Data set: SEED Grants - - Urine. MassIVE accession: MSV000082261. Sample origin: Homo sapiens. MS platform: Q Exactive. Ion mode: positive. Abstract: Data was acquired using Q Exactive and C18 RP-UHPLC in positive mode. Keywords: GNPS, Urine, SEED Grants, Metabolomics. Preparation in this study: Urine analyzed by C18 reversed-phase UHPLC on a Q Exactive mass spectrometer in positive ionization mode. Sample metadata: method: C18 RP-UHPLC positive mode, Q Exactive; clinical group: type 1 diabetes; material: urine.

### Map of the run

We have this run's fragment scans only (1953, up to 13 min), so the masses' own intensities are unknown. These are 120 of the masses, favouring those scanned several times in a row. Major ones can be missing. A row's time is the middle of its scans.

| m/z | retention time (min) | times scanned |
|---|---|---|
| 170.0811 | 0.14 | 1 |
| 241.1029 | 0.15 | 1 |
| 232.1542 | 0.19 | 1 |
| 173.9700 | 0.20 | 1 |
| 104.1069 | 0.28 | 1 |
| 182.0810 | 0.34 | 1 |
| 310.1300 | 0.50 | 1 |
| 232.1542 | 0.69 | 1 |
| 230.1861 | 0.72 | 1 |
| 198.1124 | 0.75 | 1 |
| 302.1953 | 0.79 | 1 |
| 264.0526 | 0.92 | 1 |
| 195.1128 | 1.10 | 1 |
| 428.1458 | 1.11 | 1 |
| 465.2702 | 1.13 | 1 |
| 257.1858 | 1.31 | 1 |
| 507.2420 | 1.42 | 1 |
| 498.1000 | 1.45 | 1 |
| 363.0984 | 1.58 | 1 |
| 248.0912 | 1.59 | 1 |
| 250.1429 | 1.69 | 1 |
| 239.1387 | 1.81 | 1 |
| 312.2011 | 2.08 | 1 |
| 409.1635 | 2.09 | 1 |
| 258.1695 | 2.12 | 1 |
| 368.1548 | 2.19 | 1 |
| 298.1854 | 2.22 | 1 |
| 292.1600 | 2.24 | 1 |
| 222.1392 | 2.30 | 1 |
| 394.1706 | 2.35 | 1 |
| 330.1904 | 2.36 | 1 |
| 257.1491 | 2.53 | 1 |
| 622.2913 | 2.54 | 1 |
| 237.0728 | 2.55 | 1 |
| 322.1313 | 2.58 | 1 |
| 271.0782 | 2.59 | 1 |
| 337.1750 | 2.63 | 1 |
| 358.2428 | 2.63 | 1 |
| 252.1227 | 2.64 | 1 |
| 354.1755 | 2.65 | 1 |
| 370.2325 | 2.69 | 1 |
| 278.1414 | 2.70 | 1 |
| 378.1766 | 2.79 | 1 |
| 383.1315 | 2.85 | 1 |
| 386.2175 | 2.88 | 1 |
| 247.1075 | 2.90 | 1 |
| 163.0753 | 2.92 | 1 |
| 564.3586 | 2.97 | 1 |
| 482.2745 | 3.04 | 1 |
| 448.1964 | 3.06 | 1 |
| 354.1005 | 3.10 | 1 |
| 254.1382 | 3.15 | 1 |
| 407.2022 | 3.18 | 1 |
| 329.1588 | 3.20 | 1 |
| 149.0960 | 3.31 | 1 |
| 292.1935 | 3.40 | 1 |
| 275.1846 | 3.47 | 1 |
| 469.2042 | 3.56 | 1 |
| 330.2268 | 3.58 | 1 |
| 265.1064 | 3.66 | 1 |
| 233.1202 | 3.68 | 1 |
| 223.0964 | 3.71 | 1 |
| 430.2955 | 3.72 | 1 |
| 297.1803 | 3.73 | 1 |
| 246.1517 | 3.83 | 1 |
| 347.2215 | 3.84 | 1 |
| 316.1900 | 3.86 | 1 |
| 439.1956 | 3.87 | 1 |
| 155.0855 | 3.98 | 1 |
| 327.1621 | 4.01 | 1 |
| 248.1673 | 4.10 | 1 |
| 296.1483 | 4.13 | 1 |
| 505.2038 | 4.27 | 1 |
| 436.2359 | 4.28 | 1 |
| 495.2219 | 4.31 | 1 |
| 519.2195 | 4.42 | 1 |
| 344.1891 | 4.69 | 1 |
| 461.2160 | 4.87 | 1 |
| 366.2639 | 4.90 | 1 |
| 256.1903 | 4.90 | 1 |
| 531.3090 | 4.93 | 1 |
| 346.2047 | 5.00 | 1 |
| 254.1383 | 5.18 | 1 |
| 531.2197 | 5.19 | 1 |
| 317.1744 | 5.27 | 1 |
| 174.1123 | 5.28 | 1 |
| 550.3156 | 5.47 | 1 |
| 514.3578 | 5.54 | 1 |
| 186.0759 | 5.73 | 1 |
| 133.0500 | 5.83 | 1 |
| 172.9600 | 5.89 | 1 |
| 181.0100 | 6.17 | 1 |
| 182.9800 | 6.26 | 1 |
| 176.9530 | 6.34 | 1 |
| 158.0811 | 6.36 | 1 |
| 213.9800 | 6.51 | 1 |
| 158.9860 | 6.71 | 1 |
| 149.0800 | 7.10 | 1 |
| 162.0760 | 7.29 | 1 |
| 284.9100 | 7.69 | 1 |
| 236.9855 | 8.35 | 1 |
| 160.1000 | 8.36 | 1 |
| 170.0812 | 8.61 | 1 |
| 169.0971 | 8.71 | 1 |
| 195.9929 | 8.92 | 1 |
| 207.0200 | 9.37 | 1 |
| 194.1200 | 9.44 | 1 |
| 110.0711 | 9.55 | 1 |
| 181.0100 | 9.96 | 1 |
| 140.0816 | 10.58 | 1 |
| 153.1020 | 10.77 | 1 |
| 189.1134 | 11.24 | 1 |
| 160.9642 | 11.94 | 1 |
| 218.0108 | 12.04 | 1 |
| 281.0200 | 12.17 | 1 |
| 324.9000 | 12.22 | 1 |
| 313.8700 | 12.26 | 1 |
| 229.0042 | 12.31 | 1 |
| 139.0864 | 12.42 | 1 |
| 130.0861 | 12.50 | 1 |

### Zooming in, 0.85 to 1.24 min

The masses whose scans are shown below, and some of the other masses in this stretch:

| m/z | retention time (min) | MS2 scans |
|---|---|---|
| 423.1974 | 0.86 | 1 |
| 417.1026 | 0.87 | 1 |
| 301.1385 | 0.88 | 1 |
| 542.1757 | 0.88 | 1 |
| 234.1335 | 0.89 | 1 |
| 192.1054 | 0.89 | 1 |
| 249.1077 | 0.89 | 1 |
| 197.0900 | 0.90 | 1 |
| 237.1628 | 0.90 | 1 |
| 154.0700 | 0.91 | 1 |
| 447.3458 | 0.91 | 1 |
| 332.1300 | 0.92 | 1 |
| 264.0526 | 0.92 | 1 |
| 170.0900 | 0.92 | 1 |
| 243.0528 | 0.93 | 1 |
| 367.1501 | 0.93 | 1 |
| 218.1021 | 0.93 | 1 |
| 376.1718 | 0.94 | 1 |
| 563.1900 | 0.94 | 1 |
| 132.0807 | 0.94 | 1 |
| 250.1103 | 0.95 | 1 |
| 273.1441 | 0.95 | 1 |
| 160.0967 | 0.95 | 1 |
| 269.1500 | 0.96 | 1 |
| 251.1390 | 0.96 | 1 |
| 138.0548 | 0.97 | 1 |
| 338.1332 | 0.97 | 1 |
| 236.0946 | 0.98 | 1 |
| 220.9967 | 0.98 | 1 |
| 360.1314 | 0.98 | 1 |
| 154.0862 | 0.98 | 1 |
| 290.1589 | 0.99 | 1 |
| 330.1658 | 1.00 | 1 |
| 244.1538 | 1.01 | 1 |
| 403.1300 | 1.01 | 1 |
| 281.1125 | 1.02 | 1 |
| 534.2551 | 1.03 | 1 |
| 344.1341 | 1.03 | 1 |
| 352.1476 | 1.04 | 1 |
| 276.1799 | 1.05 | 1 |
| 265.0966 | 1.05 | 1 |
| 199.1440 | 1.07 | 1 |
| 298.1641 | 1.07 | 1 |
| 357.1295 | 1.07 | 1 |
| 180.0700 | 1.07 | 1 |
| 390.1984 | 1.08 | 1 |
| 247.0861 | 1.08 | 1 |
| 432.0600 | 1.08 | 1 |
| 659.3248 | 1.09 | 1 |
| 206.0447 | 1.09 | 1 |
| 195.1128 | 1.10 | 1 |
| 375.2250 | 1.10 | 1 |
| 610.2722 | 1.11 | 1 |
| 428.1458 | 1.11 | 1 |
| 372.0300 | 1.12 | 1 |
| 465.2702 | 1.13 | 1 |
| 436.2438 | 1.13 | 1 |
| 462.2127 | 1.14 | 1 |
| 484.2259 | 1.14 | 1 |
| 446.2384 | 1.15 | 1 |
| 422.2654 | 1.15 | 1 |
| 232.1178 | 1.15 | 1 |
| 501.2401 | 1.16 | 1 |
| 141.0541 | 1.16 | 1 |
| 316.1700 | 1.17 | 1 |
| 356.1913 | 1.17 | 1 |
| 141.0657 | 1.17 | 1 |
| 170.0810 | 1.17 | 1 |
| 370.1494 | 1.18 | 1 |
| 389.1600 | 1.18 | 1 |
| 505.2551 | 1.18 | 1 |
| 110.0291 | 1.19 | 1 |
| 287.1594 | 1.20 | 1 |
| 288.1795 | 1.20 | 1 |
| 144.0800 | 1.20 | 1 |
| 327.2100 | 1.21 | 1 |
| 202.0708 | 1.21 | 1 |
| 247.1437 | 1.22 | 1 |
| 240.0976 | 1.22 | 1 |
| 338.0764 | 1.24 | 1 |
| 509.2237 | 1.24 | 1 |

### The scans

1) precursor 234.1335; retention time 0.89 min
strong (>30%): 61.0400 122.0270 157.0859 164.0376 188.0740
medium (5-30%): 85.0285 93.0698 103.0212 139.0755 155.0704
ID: C10H20NO5+; most likely C10H16O5 as [M+NH4]+. No structure assigned. A better scan would help confirm this.
Annotated peaks:
- m/z 157.0859 C8H13O3+ (loss of C2H7NO2)
- m/z 155.0704 C8H11O3+
- m/z 139.0755 C8H11O2+
- m/z 93.0698 C7H9+
- m/z 85.0285 C4H5O2+

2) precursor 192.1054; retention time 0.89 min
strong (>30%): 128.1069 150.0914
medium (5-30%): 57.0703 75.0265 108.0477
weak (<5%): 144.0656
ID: Ion formula probably C8H18NO2S+.
Annotated peaks:
- m/z 128.1069 C7H14NO+ (loss of CH4OS)
- m/z 108.0477 C3H10NOS+ (loss of C5H8O)
- m/z 75.0265 C3H7S+
- m/z 57.0703 C4H9+

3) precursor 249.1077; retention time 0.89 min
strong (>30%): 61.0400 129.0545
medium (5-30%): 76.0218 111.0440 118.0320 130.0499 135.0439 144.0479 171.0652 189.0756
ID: C9H17N2O6+; most likely C9H16N2O6 as [M+H]+. No structure assigned.
Annotated peaks:
- m/z 189.0756 C8H13O5+ (loss of CH4N2O)
- m/z 171.0652 C8H11O4+ (loss of CH6N2O2)
- m/z 135.0439 C8H7O2+
- m/z 130.0499 C5H8NO3+
- m/z 129.0545 C6H9O3+
- m/z 111.0440 C6H7O2+

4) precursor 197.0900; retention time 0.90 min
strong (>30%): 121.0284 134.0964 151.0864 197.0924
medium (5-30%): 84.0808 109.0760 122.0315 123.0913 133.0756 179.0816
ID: C9H13N2O3+; most likely C9H12N2O3 as [M+H]+. No structure assigned.
Annotated peaks:
- m/z 197.0924 C9H13N2O3+ precursor
- m/z 179.0816 C9H11N2O2+ (loss of H2O)
- m/z 151.0864 C8H11N2O+ (loss of CH2O2)
- m/z 133.0756 C8H9N2+ (loss of CH2O2 + H2O)
- m/z 123.0913 C7H11N2+ (loss of C2H2O3)
- m/z 121.0284 C7H5O2+ (loss of C2H8N2O)
- m/z 109.0760 C6H9N2+ (loss of C3H4O3)
- m/z 84.0808 C5H10N+

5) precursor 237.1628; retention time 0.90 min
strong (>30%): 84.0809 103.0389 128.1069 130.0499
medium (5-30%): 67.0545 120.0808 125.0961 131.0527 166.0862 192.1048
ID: Losses from the precursor: C2H7N to 192.1048. By mass alone: 67.0545 C5H7+.

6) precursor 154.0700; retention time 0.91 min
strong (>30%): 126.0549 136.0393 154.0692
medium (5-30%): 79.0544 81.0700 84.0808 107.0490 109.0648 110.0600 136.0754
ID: By mass alone: 84.0808 C5H10N+, 81.0700 C6H9+, 79.0544 C6H7+.

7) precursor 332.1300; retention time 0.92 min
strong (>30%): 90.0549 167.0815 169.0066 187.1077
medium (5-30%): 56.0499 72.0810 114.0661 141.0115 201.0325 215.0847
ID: By mass alone: 114.0661 C4H8N3O+, 90.0549 C3H8NO2+, 72.0810 C4H10N+, 56.0499 C3H6N+.

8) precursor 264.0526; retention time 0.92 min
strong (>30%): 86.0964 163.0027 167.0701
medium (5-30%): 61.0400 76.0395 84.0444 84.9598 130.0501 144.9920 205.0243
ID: Tentative formulas, best first: C9H14NO6S+, score 0.24. By mass alone: 130.0501 C5H8NO3+, 86.0964 C5H12N+, 84.0444 C4H6NO+, 76.0395 C2H6NO2+.

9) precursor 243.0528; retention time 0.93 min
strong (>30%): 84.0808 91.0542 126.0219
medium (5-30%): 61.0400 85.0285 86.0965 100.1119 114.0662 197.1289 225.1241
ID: Tentative formulas, best first: C10H12ClN2O3+, score 0.17. By mass alone: 114.0662 C4H8N3O+, 91.0542 C7H7+, 85.0285 C4H5O2+, 84.0808 C5H10N+.

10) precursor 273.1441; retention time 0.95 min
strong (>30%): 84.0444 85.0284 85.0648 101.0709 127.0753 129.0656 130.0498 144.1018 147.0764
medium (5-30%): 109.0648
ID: C12H21N2O5+; most likely C12H20N2O5 as [M+H]+. No structure assigned. Likely class: Carboxylic acids and derivatives.
Annotated peaks:
- m/z 147.0764 C5H11N2O3+
- m/z 144.1018 C7H14NO2+
- m/z 130.0498 C5H8NO3+
- m/z 129.0656 C5H9N2O2+
- m/z 127.0753 C7H11O2+
- m/z 109.0648 C7H9O+
- m/z 101.0709 C4H9N2O+
- m/z 85.0648 C5H9O+
- m/z 85.0284 C4H5O2+
- m/z 84.0444 C4H6NO+

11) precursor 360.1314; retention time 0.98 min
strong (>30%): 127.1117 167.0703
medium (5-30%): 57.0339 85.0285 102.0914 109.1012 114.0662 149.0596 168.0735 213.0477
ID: By mass alone: 127.1117 C8H15O+, 114.0662 C4H8N3O+, 109.1012 C8H13+, 102.0914 C5H12NO+, 85.0285 C4H5O2+, 57.0339 C3H5O+.

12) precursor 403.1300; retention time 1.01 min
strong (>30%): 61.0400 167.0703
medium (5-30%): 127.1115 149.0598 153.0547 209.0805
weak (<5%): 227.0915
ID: Tentative formulas, best first: C14H24N2NaO10+, score 0.11. By mass alone: 153.0547 C8H9O3+.

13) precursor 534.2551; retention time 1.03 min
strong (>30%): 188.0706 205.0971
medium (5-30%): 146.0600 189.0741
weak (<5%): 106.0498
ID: The ion is C25H36N5O8+.
Annotated peaks:
- m/z 205.0971 C11H13N2O2+
- m/z 188.0706 C11H10NO2+
- m/z 146.0600 C9H8NO+
- m/z 106.0498 C3H8NO3+

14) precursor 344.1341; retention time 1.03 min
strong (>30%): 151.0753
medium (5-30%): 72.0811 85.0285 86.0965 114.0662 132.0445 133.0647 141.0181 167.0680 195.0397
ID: Tentative formulas, best first: C12H24N3NaO5P+, score 0.14. By mass alone: 114.0662 C4H8N3O+, 86.0965 C5H12N+, 85.0285 C4H5O2+, 72.0811 C4H10N+.

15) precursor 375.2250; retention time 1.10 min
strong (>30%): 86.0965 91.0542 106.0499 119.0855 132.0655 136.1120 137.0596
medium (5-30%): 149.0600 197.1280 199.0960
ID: By mass alone: 136.1120 C9H14N+, 132.0655 C5H10NO3+, 119.0855 C9H11+, 106.0499 C3H8NO3+, 91.0542 C7H7+, 86.0965 C5H12N+.

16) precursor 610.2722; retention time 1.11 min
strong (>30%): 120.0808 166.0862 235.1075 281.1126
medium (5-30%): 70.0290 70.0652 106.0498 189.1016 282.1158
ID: The ion is C27H40N5O11+.
Annotated peaks:
- m/z 281.1126 C13H17N2O5+
- m/z 235.1075 C12H15N2O3+
- m/z 189.1016 C11H13N2O+
- m/z 166.0862 C9H12NO2+
- m/z 120.0808 C8H10N+
- m/z 106.0498 C3H8NO3+
- m/z 70.0652 C4H8N+
- m/z 70.0290 C3H4NO+

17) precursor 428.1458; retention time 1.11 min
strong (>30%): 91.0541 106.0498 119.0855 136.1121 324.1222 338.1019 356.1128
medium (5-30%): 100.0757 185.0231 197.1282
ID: By mass alone: 136.1121 C9H14N+, 119.0855 C9H11+, 106.0498 C3H8NO3+, 100.0757 C5H10NO+, 91.0541 C7H7+.

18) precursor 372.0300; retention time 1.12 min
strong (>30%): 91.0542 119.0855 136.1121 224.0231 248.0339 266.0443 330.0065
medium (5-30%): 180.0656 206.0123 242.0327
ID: By mass alone: 136.1121 C9H14N+, 119.0855 C9H11+, 91.0542 C7H7+.

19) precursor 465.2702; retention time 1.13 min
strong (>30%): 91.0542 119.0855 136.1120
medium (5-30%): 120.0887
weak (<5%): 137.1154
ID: Tentative formulas, best first: C23H37N4O6+, score 0.18. By mass alone: 136.1120 C9H14N+, 119.0855 C9H11+, 91.0542 C7H7+.

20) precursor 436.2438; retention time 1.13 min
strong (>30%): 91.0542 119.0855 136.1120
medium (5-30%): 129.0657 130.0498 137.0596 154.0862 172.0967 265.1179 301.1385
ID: Tentative formulas, best first: C22H34N3O6+, score 0.50. By mass alone: 172.0967 C8H14NO3+, 154.0862 C8H12NO2+, 136.1120 C9H14N+, 130.0498 C5H8NO3+, 129.0657 C5H9N2O2+, 119.0855 C9H11+, 91.0542 C7H7+.

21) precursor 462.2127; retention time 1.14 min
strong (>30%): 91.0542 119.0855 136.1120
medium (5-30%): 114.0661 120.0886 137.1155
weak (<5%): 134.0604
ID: Tentative formulas, best first: C25H28N5O4+, score 0.30. By mass alone: 136.1120 C9H14N+, 119.0855 C9H11+, 114.0661 C4H8N3O+, 91.0542 C7H7+.

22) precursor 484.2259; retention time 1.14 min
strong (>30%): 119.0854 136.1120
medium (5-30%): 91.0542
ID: Tentative formulas, best first: C34H30NO2+, score 0.53; C26H34N3O4S+, score 0.13. If right, neutral C34H29NO2, [M+H]+. Assuming C34H30NO2+: fragments: 136.1120 C9H14N+, 119.0854 C9H11+, 91.0542 C7H7+.

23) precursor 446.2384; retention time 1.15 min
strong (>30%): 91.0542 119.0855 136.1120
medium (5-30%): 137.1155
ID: Tentative formulas, best first: C21H36NO9+, score 0.68. If right, neutral C21H32O9, [M+NH4]+. Assuming C21H36NO9+: assigned product ions: 119.0855 C9H11+, 91.0542 C7H7+.

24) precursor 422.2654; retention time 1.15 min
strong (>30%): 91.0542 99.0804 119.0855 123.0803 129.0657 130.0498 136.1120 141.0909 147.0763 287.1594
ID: Ion formula probably C22H36N3O5+.
Annotated peaks:
- m/z 287.1594 C13H23N2O5+
- m/z 147.0763 C5H11N2O3+
- m/z 141.0909 C8H13O2+
- m/z 136.1120 C9H14N+
- m/z 130.0498 C5H8NO3+
- m/z 129.0657 C5H9N2O2+
- m/z 123.0803 C8H11O+
- m/z 119.0855 C9H11+
- m/z 99.0804 C6H11O+
- m/z 91.0542 C7H7+

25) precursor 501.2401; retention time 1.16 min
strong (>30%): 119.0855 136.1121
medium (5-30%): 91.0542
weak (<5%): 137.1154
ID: Tentative formulas, best first: C18H37N4O12+, score 0.09. By mass alone: 136.1121 C9H14N+, 119.0855 C9H11+, 91.0542 C7H7+.

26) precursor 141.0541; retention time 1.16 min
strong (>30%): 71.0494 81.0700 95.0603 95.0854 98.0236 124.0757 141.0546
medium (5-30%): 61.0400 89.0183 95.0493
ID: Ion formula probably C7H9O3+. Much of the strong signal is not assigned to this ion.

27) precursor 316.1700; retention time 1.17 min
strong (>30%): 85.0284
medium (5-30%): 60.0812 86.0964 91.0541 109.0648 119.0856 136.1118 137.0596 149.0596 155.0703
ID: By mass alone: 155.0703 C8H11O3+, 136.1118 C9H14N+, 119.0856 C9H11+, 109.0648 C7H9O+, 91.0541 C7H7+, 86.0964 C5H12N+, 85.0284 C4H5O2+, 60.0812 C3H10N+.

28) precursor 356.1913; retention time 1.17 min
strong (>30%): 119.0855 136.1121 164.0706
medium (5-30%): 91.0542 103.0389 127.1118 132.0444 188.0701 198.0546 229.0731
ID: Tentative formulas, best first: C14H30NO9+, score 0.45. By mass alone: 136.1121 C9H14N+, 127.1118 C8H15O+, 119.0855 C9H11+, 103.0389 C4H7O3+, 91.0542 C7H7+.

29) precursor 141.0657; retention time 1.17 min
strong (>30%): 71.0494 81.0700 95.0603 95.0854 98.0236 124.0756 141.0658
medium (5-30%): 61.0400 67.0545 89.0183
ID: C6H9N2O2+; most likely C6H8N2O2 as [M+H]+. No structure assigned.

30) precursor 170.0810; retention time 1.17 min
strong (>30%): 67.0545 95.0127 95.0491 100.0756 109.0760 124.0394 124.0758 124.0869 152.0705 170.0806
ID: C8H12NO3+; most likely C8H11NO3 as [M+H]+. No structure assigned.
Candidates for C8H11NO3 [M+H]+, with the chance of each:
- 2-[[(2E,4E)-hexa-2,4-dienoyl]amino]acetic acid, CC=CC=CC(=O)NCC(=O)O (in silico) 11%
- none of these 89%
Annotated peaks:
- m/z 170.0806 C8H12NO3+ precursor
- m/z 152.0705 C8H10NO2+ (loss of H2O)
- m/z 124.0758 C7H10NO+ (loss of CH2O2)
- m/z 124.0394 C6H6NO2+ (loss of C2H6O)
- m/z 100.0756 C5H10NO+ (loss of C3H2O2)
- m/z 95.0491 C6H7O+ (loss of C2H5NO2)
- m/z 95.0127 C5H3O2+ (loss of C3H9NO)
- m/z 67.0545 C5H7+

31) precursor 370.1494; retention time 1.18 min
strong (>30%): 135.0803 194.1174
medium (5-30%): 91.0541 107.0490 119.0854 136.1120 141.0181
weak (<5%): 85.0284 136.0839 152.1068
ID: C17H24NO8+; most likely C17H23NO8 as [M+H]+. No structure assigned. Likely class: Organooxygen compounds.
Candidates for C17H23NO8 [M+H]+, with the chance of each:
- CC(=O)NC(C)Cc1ccc(OC2OC(C(=O)O)C(O)C(O)C2O)cc1 (in silico) 20%
- none of these 80%
Annotated peaks:
- m/z 194.1174 C11H16NO2+
- m/z 152.1068 C9H14NO+
- m/z 141.0181 C6H5O4+
- m/z 136.1120 C9H14N+
- m/z 135.0803 C9H11O+
- m/z 119.0854 C9H11+
- m/z 107.0490 C7H7O+
- m/z 91.0541 C7H7+
- m/z 85.0284 C4H5O2+

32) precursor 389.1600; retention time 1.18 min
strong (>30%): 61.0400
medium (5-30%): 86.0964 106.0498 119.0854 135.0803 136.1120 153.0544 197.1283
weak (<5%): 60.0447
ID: Tentative formulas, best first: C22H21N4O3+, score 0.60. If right, neutral C22H20N4O3, [M+H]+. Assuming C22H21N4O3+: fragments: 153.0544 C8H9O3+, 136.1120 C9H14N+, 135.0803 C9H11O+, 119.0854 C9H11+, 106.0498 C3H8NO3+, 86.0964 C5H12N+, 60.0447 C2H6NO+.

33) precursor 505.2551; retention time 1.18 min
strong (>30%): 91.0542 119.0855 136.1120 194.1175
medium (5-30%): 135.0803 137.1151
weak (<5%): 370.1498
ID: By mass alone: 136.1120 C9H14N+, 135.0803 C9H11O+, 119.0855 C9H11+, 91.0542 C7H7+.

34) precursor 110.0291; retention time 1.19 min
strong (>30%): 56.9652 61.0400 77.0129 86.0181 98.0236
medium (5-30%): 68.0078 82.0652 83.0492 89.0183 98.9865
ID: No annotation.

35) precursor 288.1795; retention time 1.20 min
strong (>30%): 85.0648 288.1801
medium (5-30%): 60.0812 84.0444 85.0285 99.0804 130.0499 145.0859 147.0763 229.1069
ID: C14H26NO5+; most likely C14H25NO5 as [M+H]+. No structure assigned.
Candidates for C14H25NO5 [M+H]+, with the chance of each:
- C[N+](C)(C)CC(CC(=O)[O-])OC(=O)CC1CCCCO1 (in silico) 9%
- none of these 91%
Annotated peaks:
- m/z 288.1801 C14H26NO5+ precursor
- m/z 229.1069 C11H17O5+ (loss of C3H9N)
- m/z 145.0859 C7H13O3+
- m/z 130.0499 C5H8NO3+
- m/z 99.0804 C6H11O+
- m/z 85.0648 C5H9O+
- m/z 85.0285 C4H5O2+
- m/z 84.0444 C4H6NO+
- m/z 60.0812 C3H10N+

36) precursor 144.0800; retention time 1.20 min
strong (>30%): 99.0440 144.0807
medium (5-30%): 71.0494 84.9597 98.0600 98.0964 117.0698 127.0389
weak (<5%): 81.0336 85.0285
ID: Ion formula probably C10H10N+. A better scan would help confirm this.

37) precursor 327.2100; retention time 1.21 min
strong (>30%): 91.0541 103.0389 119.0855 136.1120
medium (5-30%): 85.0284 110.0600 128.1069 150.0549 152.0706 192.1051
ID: Tentative formulas, best first: C17H31N2O2S+, score 0.09. By mass alone: 152.0706 C8H10NO2+, 136.1120 C9H14N+, 128.1069 C7H14NO+, 119.0855 C9H11+, 110.0600 C6H8NO+, 103.0389 C4H7O3+, 91.0541 C7H7+, 85.0284 C4H5O2+.

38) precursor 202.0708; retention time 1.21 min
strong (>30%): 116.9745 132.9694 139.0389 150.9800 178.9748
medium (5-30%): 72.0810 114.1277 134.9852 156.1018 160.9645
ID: Ion formula probably C8H12NO5+. This ion alone may not settle the call. Much of the strong signal is not assigned to this ion.

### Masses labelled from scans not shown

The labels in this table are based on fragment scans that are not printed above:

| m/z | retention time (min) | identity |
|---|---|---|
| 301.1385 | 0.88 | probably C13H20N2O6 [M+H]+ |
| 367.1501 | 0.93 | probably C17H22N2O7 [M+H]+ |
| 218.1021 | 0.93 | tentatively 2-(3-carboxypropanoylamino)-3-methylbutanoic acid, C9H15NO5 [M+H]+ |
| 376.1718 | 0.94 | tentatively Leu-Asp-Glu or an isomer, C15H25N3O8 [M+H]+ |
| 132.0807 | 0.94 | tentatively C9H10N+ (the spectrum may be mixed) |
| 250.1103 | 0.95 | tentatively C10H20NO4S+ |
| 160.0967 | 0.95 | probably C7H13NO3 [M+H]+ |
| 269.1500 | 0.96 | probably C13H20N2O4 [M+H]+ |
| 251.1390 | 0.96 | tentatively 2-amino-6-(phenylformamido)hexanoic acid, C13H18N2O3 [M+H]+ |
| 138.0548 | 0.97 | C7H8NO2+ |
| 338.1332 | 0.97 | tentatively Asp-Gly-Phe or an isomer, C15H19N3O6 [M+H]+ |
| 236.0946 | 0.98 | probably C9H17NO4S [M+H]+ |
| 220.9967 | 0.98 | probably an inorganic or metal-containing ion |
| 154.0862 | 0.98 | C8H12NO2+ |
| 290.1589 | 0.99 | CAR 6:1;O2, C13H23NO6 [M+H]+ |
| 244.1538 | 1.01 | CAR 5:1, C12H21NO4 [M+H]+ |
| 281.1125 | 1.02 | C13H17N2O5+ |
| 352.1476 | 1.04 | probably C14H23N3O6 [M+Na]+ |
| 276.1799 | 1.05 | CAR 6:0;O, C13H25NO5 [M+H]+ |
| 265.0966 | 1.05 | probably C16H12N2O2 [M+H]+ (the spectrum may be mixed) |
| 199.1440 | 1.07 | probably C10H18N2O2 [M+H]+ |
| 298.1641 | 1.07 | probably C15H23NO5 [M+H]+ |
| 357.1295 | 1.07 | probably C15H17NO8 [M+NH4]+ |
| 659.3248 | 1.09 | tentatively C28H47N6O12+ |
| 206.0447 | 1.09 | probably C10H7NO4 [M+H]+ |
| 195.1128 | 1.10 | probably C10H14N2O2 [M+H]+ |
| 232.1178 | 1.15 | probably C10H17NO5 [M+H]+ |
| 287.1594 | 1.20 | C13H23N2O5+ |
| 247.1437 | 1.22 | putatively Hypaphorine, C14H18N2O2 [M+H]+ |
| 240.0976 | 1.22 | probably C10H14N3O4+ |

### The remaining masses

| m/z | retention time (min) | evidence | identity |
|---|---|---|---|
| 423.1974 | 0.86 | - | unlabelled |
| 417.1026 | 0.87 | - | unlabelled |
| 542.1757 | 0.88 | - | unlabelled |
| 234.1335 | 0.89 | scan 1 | probably C10H16O5 [M+NH4]+ |
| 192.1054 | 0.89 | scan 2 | tentatively C8H18NO2S+ |
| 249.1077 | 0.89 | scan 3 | probably C9H16N2O6 [M+H]+ |
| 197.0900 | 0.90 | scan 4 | probably C9H12N2O3 [M+H]+ |
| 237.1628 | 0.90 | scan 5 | unlabelled |
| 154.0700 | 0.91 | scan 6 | unlabelled |
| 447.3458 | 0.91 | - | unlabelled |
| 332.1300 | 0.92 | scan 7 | unlabelled |
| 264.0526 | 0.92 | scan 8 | unlabelled |
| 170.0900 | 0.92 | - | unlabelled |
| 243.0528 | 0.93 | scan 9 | unlabelled |
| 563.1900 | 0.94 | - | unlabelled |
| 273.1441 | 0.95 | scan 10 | probably C12H20N2O5 [M+H]+ |
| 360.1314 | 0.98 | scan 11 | unlabelled |
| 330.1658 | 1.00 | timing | probably [M+H]+ of the molecule that gives 352.1476 (C14H23N3O6) |
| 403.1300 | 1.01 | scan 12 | unlabelled |
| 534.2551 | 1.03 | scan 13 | C25H36N5O8+ |
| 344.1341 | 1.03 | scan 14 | unlabelled |
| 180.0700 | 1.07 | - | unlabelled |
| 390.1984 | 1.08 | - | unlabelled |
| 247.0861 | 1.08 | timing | probably [M+H-H2O]+ of the molecule that gives 265.0966 (C16H12N2O2) |
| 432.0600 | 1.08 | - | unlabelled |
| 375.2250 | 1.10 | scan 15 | unlabelled |
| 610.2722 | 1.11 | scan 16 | C27H40N5O11+ |
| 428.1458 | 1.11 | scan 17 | unlabelled |
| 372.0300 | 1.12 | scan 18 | unlabelled |
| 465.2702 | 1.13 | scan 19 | unlabelled |
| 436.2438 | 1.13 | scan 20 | unlabelled |
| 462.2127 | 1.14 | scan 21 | unlabelled |
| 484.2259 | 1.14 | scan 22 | unlabelled |
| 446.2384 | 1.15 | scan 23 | unlabelled |
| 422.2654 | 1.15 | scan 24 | tentatively C22H36N3O5+ |
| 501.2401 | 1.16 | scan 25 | unlabelled |
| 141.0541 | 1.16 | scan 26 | tentatively C7H9O3+ (the spectrum may be mixed) |
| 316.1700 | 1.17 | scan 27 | unlabelled |
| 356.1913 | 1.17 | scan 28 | unlabelled |
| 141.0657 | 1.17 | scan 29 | probably C6H8N2O2 [M+H]+ |
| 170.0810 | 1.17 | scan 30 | probably C8H11NO3 [M+H]+ |
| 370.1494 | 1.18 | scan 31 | probably C17H23NO8 [M+H]+ |
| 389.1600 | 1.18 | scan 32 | unlabelled |
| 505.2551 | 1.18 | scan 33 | unlabelled |
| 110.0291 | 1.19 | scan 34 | unlabelled |
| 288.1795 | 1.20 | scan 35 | probably C14H25NO5 [M+H]+ |
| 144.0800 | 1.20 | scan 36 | tentatively C10H10N+ |
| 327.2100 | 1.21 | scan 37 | unlabelled |
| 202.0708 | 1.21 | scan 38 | tentatively C8H12NO5+ (the spectrum may be mixed) |
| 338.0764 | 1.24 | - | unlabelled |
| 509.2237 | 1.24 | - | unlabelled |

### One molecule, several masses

- At 1.04 min, 2 masses probably come from one molecule, C14H23N3O6: 352.1476 [M+Na]+ and 330.1658 [M+H]+.
- At 1.05 min, 2 masses probably come from one molecule, C16H12N2O2: 265.0966 [M+H]+ and 247.0861 [M+H-H2O]+.